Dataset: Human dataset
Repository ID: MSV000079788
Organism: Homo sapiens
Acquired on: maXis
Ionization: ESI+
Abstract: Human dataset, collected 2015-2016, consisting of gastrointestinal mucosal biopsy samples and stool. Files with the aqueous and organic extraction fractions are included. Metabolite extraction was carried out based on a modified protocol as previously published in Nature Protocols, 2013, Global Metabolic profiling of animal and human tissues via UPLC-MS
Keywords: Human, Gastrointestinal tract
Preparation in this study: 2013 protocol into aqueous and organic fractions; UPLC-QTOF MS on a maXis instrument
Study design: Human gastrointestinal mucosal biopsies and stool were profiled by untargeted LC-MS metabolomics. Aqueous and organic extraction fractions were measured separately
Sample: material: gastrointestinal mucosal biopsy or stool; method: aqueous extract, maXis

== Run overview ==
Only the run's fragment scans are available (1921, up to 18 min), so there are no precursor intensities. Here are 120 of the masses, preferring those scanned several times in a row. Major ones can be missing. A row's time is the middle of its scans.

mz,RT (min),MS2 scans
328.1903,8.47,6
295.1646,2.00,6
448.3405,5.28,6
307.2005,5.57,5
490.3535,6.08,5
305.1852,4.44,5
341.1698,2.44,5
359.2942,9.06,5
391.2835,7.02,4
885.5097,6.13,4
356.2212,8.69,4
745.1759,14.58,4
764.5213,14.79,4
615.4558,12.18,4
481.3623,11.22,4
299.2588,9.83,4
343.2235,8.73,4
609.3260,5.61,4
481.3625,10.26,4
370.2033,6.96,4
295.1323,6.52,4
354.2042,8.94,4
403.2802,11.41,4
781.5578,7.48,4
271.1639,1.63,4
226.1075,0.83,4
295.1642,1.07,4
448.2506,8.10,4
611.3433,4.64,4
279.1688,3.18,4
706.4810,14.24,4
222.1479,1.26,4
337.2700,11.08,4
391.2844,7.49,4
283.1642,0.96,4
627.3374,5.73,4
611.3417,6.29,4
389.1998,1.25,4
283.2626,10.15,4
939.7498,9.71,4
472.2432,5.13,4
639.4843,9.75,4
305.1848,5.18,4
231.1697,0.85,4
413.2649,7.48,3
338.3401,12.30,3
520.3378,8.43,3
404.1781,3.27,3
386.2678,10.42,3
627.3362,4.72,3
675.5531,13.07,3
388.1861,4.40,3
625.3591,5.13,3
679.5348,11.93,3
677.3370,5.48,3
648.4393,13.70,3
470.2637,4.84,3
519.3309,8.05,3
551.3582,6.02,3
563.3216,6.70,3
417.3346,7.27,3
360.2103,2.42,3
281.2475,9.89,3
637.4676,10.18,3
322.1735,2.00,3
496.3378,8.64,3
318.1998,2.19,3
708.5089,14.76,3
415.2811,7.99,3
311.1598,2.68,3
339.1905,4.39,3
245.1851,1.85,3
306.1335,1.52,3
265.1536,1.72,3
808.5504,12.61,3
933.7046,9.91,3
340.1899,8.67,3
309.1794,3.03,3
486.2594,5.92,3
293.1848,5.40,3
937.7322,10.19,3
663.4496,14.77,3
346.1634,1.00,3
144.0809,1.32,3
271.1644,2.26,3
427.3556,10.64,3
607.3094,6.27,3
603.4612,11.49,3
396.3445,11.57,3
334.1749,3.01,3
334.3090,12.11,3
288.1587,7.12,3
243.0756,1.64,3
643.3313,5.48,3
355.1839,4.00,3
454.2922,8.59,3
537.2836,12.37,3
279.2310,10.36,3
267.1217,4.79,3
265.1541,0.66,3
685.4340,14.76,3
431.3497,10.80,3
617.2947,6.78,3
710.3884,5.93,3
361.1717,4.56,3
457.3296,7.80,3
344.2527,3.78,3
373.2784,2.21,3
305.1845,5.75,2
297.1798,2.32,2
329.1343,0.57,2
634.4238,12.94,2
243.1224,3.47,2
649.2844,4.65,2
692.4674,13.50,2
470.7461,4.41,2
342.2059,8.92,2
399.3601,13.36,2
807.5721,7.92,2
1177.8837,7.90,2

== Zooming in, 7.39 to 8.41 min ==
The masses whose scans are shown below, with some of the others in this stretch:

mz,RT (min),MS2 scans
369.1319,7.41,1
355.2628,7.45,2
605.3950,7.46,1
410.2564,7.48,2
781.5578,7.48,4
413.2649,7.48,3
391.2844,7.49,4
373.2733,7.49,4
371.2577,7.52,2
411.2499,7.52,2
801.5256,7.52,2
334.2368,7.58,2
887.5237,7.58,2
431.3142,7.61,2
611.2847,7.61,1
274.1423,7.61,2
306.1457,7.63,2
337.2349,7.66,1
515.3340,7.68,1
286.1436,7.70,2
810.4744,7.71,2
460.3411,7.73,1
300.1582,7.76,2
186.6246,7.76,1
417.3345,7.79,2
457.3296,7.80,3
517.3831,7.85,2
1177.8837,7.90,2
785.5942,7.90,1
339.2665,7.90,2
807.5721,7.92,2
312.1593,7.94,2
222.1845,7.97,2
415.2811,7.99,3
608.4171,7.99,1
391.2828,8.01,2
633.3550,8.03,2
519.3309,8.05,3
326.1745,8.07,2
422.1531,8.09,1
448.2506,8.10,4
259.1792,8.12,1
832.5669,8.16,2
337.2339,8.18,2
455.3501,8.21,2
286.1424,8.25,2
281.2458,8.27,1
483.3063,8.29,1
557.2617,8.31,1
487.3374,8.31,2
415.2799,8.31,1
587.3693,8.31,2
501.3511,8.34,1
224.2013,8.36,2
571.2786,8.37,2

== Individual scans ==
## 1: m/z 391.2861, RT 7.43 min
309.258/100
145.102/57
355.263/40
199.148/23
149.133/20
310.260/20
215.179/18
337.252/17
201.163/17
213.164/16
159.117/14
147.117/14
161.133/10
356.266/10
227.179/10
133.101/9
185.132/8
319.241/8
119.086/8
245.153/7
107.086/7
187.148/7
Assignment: [M+H]+ of C24H38O4; best candidate, uncertain: 12-Ketolithocholic acid, CC(CCC(=O)O)C1CCC2C3CCC4CC(O)CCC4(C)C3CC(=O)C12C. (p = 0.56). Class: Steroids and steroid derivatives.
Peak formulas, by exact mass: 107.086: C8H11+ | 119.086: C9H11+ | 133.101: C10H13+ | 145.102: C11H13+ | 147.117: C11H15+ | 149.133: C11H17+ | 159.117: C12H15+ | 161.133: C12H17+ | 185.132: C14H17+ | 187.148: C14H19+ | 199.148: C15H19+ | 201.163: C15H21+ | 213.164: C16H21+ | 215.179: C16H23+ | 227.179: C17H23+ | 245.153: C16H21O2+ | 309.258: C23H33+ | 319.241: C24H31+ | 337.252: C24H33O+ | 355.263: C24H35O2+
Ranked candidates for C24H38O4 [M+H]+: 12-Ketolithocholic acid, CC(CCC(=O)O)C1CCC2C3CCC4CC(O)CCC4(C)C3CC(=O)C12C (56%) | CC(CC(O)C(=O)O)C1CCC2C3CCC4CCCCC4(C)C3CC(=O)C12C (5%) | 7beta-Hydroxy-12-oxo-5beta-cholan-24-oic Acid, CC(CCC(=O)O)C1CCC2C3C(O)CC4CCCCC4(C)C3CC(=O)C12C (4%) | other (35%)

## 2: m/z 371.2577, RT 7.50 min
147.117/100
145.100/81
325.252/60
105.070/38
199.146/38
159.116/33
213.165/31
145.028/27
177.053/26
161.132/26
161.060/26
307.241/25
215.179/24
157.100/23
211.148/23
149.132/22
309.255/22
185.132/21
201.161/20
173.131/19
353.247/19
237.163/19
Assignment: Ion formula probably C24H35O3+. A better scan would help confirm this. (p = 0.87).
Peak formulas, by exact mass: 105.070: C8H9+ | 145.028: C9H5O2+ | 145.100: C11H13+ | 147.117: C11H15+ | 149.132: C11H17+ | 159.116: C12H15+ | 161.060: C10H9O2+ | 161.132: C12H17+ | 185.132: C14H17+ | 211.148: C16H19+ | 213.165: C16H21+ | 215.179: C16H23+ | 237.163: C18H21+ | 307.241: C23H31+ | 325.252: C23H33O+ | 353.247: C24H33O2+

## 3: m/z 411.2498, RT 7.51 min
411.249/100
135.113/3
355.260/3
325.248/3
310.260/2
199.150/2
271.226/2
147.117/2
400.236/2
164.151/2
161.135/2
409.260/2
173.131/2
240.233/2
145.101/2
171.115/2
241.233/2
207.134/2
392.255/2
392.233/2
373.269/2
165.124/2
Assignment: Ion formula probably C24H36NaO4+.

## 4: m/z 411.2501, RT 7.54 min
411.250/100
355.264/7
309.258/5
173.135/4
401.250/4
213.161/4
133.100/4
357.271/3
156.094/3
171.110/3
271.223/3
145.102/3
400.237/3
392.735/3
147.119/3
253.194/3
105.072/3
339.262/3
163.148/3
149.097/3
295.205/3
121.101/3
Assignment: Ion formula probably C24H36NaO4+. A better scan would help confirm this.

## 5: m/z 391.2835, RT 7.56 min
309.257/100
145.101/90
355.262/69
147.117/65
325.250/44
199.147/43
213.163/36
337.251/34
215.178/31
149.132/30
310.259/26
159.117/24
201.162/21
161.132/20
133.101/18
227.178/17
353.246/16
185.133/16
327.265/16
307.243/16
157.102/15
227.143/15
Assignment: Formula C24H38O4, ion [M+H]+. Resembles 12-Ketolithocholic acid (CC(CCC(=O)O)C1CCC2C3CCC4CC(O)CCC4(C)C3CC(=O)C12C) but not peak for peak; possibly an isomer. Compound class: Lipids and lipid-like molecules > Steroids and steroid derivatives.
Peak formulas, by exact mass: 133.101: C10H13+ | 145.101: C11H13+ | 147.117: C11H15+ | 149.132: C11H17+ | 157.102: C12H13+ | 159.117: C12H15+ | 161.132: C12H17+ | 185.133: C14H17+ | 199.147: C15H19+ | 213.163: C16H21+ | 309.257: C23H33+ | 337.251: C24H33O+ | 355.262: C24H35O2+

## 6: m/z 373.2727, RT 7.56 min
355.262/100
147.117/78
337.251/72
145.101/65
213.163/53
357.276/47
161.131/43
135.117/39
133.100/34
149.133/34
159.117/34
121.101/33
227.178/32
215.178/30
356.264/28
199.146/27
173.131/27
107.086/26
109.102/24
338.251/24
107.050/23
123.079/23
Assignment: Appears at about the same time as scan 1, and together they fit one molecule, C24H38O4, as [M+H]+ there and [M+H-H2O]+ here. The ion is then C24H37O3+.
Peak formulas, by exact mass: 107.050: C7H7O+ | 107.086: C8H11+ | 121.101: C9H13+ | 133.100: C10H13+ | 135.117: C10H15+ | 145.101: C11H13+ | 147.117: C11H15+ | 149.133: C11H17+ | 159.117: C12H15+ | 173.131: C13H17+ | 213.163: C16H21+ | 215.178: C16H23+ | 337.251: C24H33O+ | 355.262: C24H35O2+

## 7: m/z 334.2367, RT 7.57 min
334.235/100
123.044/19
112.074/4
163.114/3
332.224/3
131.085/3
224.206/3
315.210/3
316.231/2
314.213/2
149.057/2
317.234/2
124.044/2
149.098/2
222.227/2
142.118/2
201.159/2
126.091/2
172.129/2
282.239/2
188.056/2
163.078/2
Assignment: Low-mass fragments fit 131.085 C10H11+. Tentative formulas, best first: C20H32NO3+, score 0.11. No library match.

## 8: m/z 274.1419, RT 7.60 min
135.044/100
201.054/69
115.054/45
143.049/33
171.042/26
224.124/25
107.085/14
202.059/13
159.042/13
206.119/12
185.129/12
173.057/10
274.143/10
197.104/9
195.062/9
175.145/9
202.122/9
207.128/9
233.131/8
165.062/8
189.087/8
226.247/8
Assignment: The ion is C16H20NO3+. (p = 0.99). Class: Benzodioxoles.
Peak formulas, by exact mass: 107.085: C8H11+ | 115.054: C9H7+ | 135.044: C8H7O2+ | 143.049: C10H7O+ | 201.054: C12H9O3+ | 202.122: C13H16NO+ | 274.143: precursor

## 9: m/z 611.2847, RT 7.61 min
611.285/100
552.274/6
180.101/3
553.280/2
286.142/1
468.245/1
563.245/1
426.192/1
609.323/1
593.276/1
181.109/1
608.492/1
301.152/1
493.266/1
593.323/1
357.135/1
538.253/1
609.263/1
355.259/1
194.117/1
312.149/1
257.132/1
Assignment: Ion formula probably C35H39N4O6+.

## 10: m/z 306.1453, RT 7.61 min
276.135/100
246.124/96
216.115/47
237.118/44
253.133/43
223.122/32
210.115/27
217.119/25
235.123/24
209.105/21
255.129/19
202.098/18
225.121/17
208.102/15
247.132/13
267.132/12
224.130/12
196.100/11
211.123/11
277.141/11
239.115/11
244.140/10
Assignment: Mass differences fit CH2O to 276.135, C2H4O2 to 246.124. Tentative formulas, best first: C13H25NO5P+, score 0.26. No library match.

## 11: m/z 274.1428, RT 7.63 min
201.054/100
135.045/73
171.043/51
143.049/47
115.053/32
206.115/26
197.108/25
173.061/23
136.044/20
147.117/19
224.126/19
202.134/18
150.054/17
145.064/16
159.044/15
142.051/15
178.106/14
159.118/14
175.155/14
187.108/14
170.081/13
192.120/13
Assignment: [M+H]+ of C16H19NO3; best candidate, uncertain: Piperlonguminine, CC(C)CNC(=O)C=CC=Cc1ccc2c(c1)OCO2.

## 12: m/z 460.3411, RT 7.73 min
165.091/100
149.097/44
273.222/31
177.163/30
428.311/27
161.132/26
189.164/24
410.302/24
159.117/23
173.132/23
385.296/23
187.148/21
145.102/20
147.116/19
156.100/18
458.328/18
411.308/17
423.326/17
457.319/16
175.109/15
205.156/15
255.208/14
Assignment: Ion formula probably C28H46NO4+. (p = 0.82).
Peak formulas, by exact mass: 145.102: C11H13+ | 147.116: C11H15+ | 149.097: C10H13O+ | 159.117: C12H15+ | 161.132: C12H17+ | 165.091: C10H13O2+ | 173.132: C13H17+ | 177.163: C13H21+ | 187.148: C14H19+ | 189.164: C14H21+ | 273.222: C19H29O+ | 385.296: C25H39NO2+•

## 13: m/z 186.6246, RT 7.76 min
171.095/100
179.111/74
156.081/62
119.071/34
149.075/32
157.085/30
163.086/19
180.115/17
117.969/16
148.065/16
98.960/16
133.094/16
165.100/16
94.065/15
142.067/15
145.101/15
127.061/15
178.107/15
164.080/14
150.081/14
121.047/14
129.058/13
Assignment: Formula: undetermined. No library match.

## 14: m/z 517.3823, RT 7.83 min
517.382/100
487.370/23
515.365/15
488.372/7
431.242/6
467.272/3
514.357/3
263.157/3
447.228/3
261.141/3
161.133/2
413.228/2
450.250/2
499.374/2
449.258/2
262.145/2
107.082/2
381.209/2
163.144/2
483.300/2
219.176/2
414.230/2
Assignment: Low-mass fragments fit 163.144 C7H19N2O2+, 161.133 C12H17+. Formula: undetermined. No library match.

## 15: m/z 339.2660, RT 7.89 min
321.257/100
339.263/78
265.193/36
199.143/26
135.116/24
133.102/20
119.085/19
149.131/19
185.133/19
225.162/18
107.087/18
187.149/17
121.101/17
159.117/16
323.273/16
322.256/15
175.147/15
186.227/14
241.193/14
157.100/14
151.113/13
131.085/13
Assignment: Mass differences fit H2O to 321.257. Low-mass fragments fit 159.117 C12H15+, 157.100 C12H13+, 135.116 C10H15+, 133.102 C10H13+, 131.085 C10H11+, 121.101 C9H13+, 119.085 C9H11+. Formula: undetermined. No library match.

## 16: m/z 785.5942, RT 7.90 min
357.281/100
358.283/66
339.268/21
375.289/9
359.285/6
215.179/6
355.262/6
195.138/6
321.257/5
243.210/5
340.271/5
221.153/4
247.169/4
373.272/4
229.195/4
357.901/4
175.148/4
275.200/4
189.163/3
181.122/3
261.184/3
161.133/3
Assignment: The ion is C48H81O8+.

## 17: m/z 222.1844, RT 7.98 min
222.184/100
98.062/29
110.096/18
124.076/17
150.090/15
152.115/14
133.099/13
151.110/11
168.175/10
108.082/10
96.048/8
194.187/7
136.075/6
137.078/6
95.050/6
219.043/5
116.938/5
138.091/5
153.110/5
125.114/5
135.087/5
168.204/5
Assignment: Ion C14H24NO+, likely [M+H]+ of C14H23NO; structure open.

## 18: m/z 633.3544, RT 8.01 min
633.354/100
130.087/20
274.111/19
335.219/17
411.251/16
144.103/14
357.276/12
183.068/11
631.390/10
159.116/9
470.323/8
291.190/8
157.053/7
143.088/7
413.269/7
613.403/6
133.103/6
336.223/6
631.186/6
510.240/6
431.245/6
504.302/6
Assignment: Low-mass fragments fit 159.116 C12H15+. Formula: undetermined. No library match.

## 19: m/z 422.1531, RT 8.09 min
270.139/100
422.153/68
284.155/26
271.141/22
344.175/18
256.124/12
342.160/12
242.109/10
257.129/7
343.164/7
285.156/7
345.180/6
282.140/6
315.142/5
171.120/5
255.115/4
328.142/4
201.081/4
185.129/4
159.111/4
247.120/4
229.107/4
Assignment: Tentatively CC(C)c1nc(N(C)S(C)(=O)=O)nc(-c2ccc(F)cc2)c1C=CC1OCCO1 or a related isomer (C20H24FN3O4S, [M+H]+). (p = 0.52).
Peak formulas, by exact mass: 171.120: C10H19S+ | 201.081: C12H10FN2+ | 242.109: C14H13FN3+ | 256.124: C15H15FN3+ | 270.139: C16H17FN3+ | 282.140: C17H17FN3+ | 284.155: C17H19FN3+ | 342.160: C19H21FN3O2+ | 344.175: C19H23FN3O2+ | 422.153: precursor

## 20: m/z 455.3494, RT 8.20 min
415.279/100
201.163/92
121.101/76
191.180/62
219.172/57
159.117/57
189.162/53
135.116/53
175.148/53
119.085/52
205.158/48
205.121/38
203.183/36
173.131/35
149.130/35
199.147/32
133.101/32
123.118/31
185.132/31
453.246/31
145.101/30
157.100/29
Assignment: Ion C30H47O3+, likely [M+H]+ of C30H46O3; structure open. (p = 0.75). Class: Prenol lipids.
Peak formulas, by exact mass: 119.085: C9H11+ | 121.101: C9H13+ | 123.118: C9H15+ | 133.101: C10H13+ | 145.101: C11H13+ | 157.100: C12H13+ | 159.117: C12H15+ | 175.148: C13H19+ | 185.132: C14H17+ | 191.180: C14H23+ | 201.163: C15H21+ | 205.158: C14H21O+

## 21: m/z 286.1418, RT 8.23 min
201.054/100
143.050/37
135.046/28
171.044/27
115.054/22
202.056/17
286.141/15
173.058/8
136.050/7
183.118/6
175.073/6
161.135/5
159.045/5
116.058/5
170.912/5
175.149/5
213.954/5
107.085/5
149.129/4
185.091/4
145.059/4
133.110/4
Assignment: Tentative formulas, best first: C17H20NO3+, score 0.70. Top candidate: [M+H]+ of C17H19NO3. If C17H20NO3+: assigned ions: 201.054 C12H9O3+, 171.044 C11H7O2+, 159.045 C10H7O2+, 143.050 C10H7O+, 115.054 C9H7+, 107.085 C8H11+. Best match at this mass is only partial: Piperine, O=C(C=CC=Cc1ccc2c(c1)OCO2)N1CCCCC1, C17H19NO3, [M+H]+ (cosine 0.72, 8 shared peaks).

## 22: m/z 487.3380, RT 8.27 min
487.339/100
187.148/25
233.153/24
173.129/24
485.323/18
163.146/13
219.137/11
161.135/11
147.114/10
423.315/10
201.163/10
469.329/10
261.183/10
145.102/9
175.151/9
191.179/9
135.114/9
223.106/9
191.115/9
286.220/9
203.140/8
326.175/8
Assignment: Ion formula probably C30H47O5+. A better scan would help confirm this.

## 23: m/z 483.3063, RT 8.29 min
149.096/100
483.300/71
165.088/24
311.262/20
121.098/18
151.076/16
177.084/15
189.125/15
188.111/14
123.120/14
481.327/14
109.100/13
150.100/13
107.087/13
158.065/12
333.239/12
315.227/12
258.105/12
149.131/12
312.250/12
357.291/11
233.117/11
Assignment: Low-mass fragments fit 151.076 C9H11O2+. Formula: undetermined. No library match.

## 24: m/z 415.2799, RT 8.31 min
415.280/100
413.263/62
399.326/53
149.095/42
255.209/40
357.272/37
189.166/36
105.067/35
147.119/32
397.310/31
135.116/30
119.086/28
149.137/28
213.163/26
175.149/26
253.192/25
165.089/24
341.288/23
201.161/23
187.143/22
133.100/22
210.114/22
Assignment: Ion formula probably C24H40NaO4+.

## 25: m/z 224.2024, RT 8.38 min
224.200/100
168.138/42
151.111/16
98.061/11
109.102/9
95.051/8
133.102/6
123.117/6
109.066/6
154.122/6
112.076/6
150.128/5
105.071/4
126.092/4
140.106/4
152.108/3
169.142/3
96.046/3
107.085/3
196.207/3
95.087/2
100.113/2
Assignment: Ion C14H26NO+, likely [M+H]+ of C14H25NO; structure open. (p = 0.82).
Peak formulas, by exact mass: 98.061: C5H8NO+ | 100.113: C6H14N+ | 107.085: C8H11+ | 109.066: C7H9O+ | 109.102: C8H13+ | 112.076: C6H10NO+ | 123.117: C9H15+ | 126.092: C7H12NO+ | 140.106: C8H14NO+ | 150.128: C10H16N+ | 151.111: C10H15O+ | 154.122: C9H16NO+ | 168.138: C10H18NO+ | 196.207: C13H26N+ | 224.200: precursor

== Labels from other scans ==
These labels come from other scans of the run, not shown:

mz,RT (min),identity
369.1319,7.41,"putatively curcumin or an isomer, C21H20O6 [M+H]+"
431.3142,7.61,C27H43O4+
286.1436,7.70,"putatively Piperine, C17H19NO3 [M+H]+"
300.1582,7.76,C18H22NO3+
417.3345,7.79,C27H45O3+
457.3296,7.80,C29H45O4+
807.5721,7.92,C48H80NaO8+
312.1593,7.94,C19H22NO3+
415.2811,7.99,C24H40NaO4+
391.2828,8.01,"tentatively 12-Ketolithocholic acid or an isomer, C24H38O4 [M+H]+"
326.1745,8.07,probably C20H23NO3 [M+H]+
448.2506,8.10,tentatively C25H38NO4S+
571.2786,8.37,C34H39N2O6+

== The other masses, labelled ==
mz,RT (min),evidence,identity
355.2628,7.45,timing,probably [M+H-2H2O]+ of the molecule that gives 391.2844 (tentatively 12-Ketolithocholic acid)
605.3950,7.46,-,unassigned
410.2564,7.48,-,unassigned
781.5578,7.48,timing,probably [2M+H]+ of the molecule that gives 391.2844 (tentatively 12-Ketolithocholic acid)
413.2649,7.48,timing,probably [M+Na]+ of the molecule that gives 391.2844 (tentatively 12-Ketolithocholic acid)
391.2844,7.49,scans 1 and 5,"tentatively 12-Ketolithocholic acid, C24H38O4 [M+H]+"
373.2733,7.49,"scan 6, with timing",probably [M+H-H2O]+ of the molecule that gives 391.2844 (tentatively 12-Ketolithocholic acid)
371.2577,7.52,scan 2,tentatively C24H35O3+
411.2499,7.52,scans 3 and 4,tentatively C24H36NaO4+
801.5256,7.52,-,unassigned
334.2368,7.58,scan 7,unassigned
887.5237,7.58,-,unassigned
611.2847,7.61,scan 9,tentatively C35H39N4O6+
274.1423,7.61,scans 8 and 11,"tentatively Piperlonguminine, C16H19NO3 [M+H]+"
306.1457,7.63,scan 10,unassigned
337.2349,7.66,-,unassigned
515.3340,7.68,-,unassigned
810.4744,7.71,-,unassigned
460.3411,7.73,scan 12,tentatively C28H46NO4+
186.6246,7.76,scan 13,unassigned
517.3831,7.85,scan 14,unassigned
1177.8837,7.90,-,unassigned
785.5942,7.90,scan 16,probably C48H81O8+
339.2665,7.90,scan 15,unassigned
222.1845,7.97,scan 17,probably C14H23NO [M+H]+
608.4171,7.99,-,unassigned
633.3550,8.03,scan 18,unassigned
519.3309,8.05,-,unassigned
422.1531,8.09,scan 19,"tentatively CC(C)c1nc(N(C)S(C)(=O)=O)nc(-c2ccc(F)cc2)c1C=CC1OCCO1 or an isomer, C20H24FN3O4S [M+H]+"
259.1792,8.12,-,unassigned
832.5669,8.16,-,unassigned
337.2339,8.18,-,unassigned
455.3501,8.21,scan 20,probably C30H46O3 [M+H]+
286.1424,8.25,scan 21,unassigned
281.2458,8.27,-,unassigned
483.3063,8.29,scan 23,unassigned
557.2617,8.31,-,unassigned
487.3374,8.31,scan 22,tentatively C30H47O5+
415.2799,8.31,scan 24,tentatively C24H40NaO4+
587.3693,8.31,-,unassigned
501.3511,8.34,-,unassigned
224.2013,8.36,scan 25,probably C14H25NO [M+H]+

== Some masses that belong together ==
- At 7.49 min, 5 masses probably come from one molecule, tentatively 12-Ketolithocholic acid (C24H38O4): 391.2844 [M+H]+, 413.2649 [M+Na]+, 373.2733 [M+H-H2O]+, 355.2628 [M+H-2H2O]+ and 781.5578 [2M+H]+.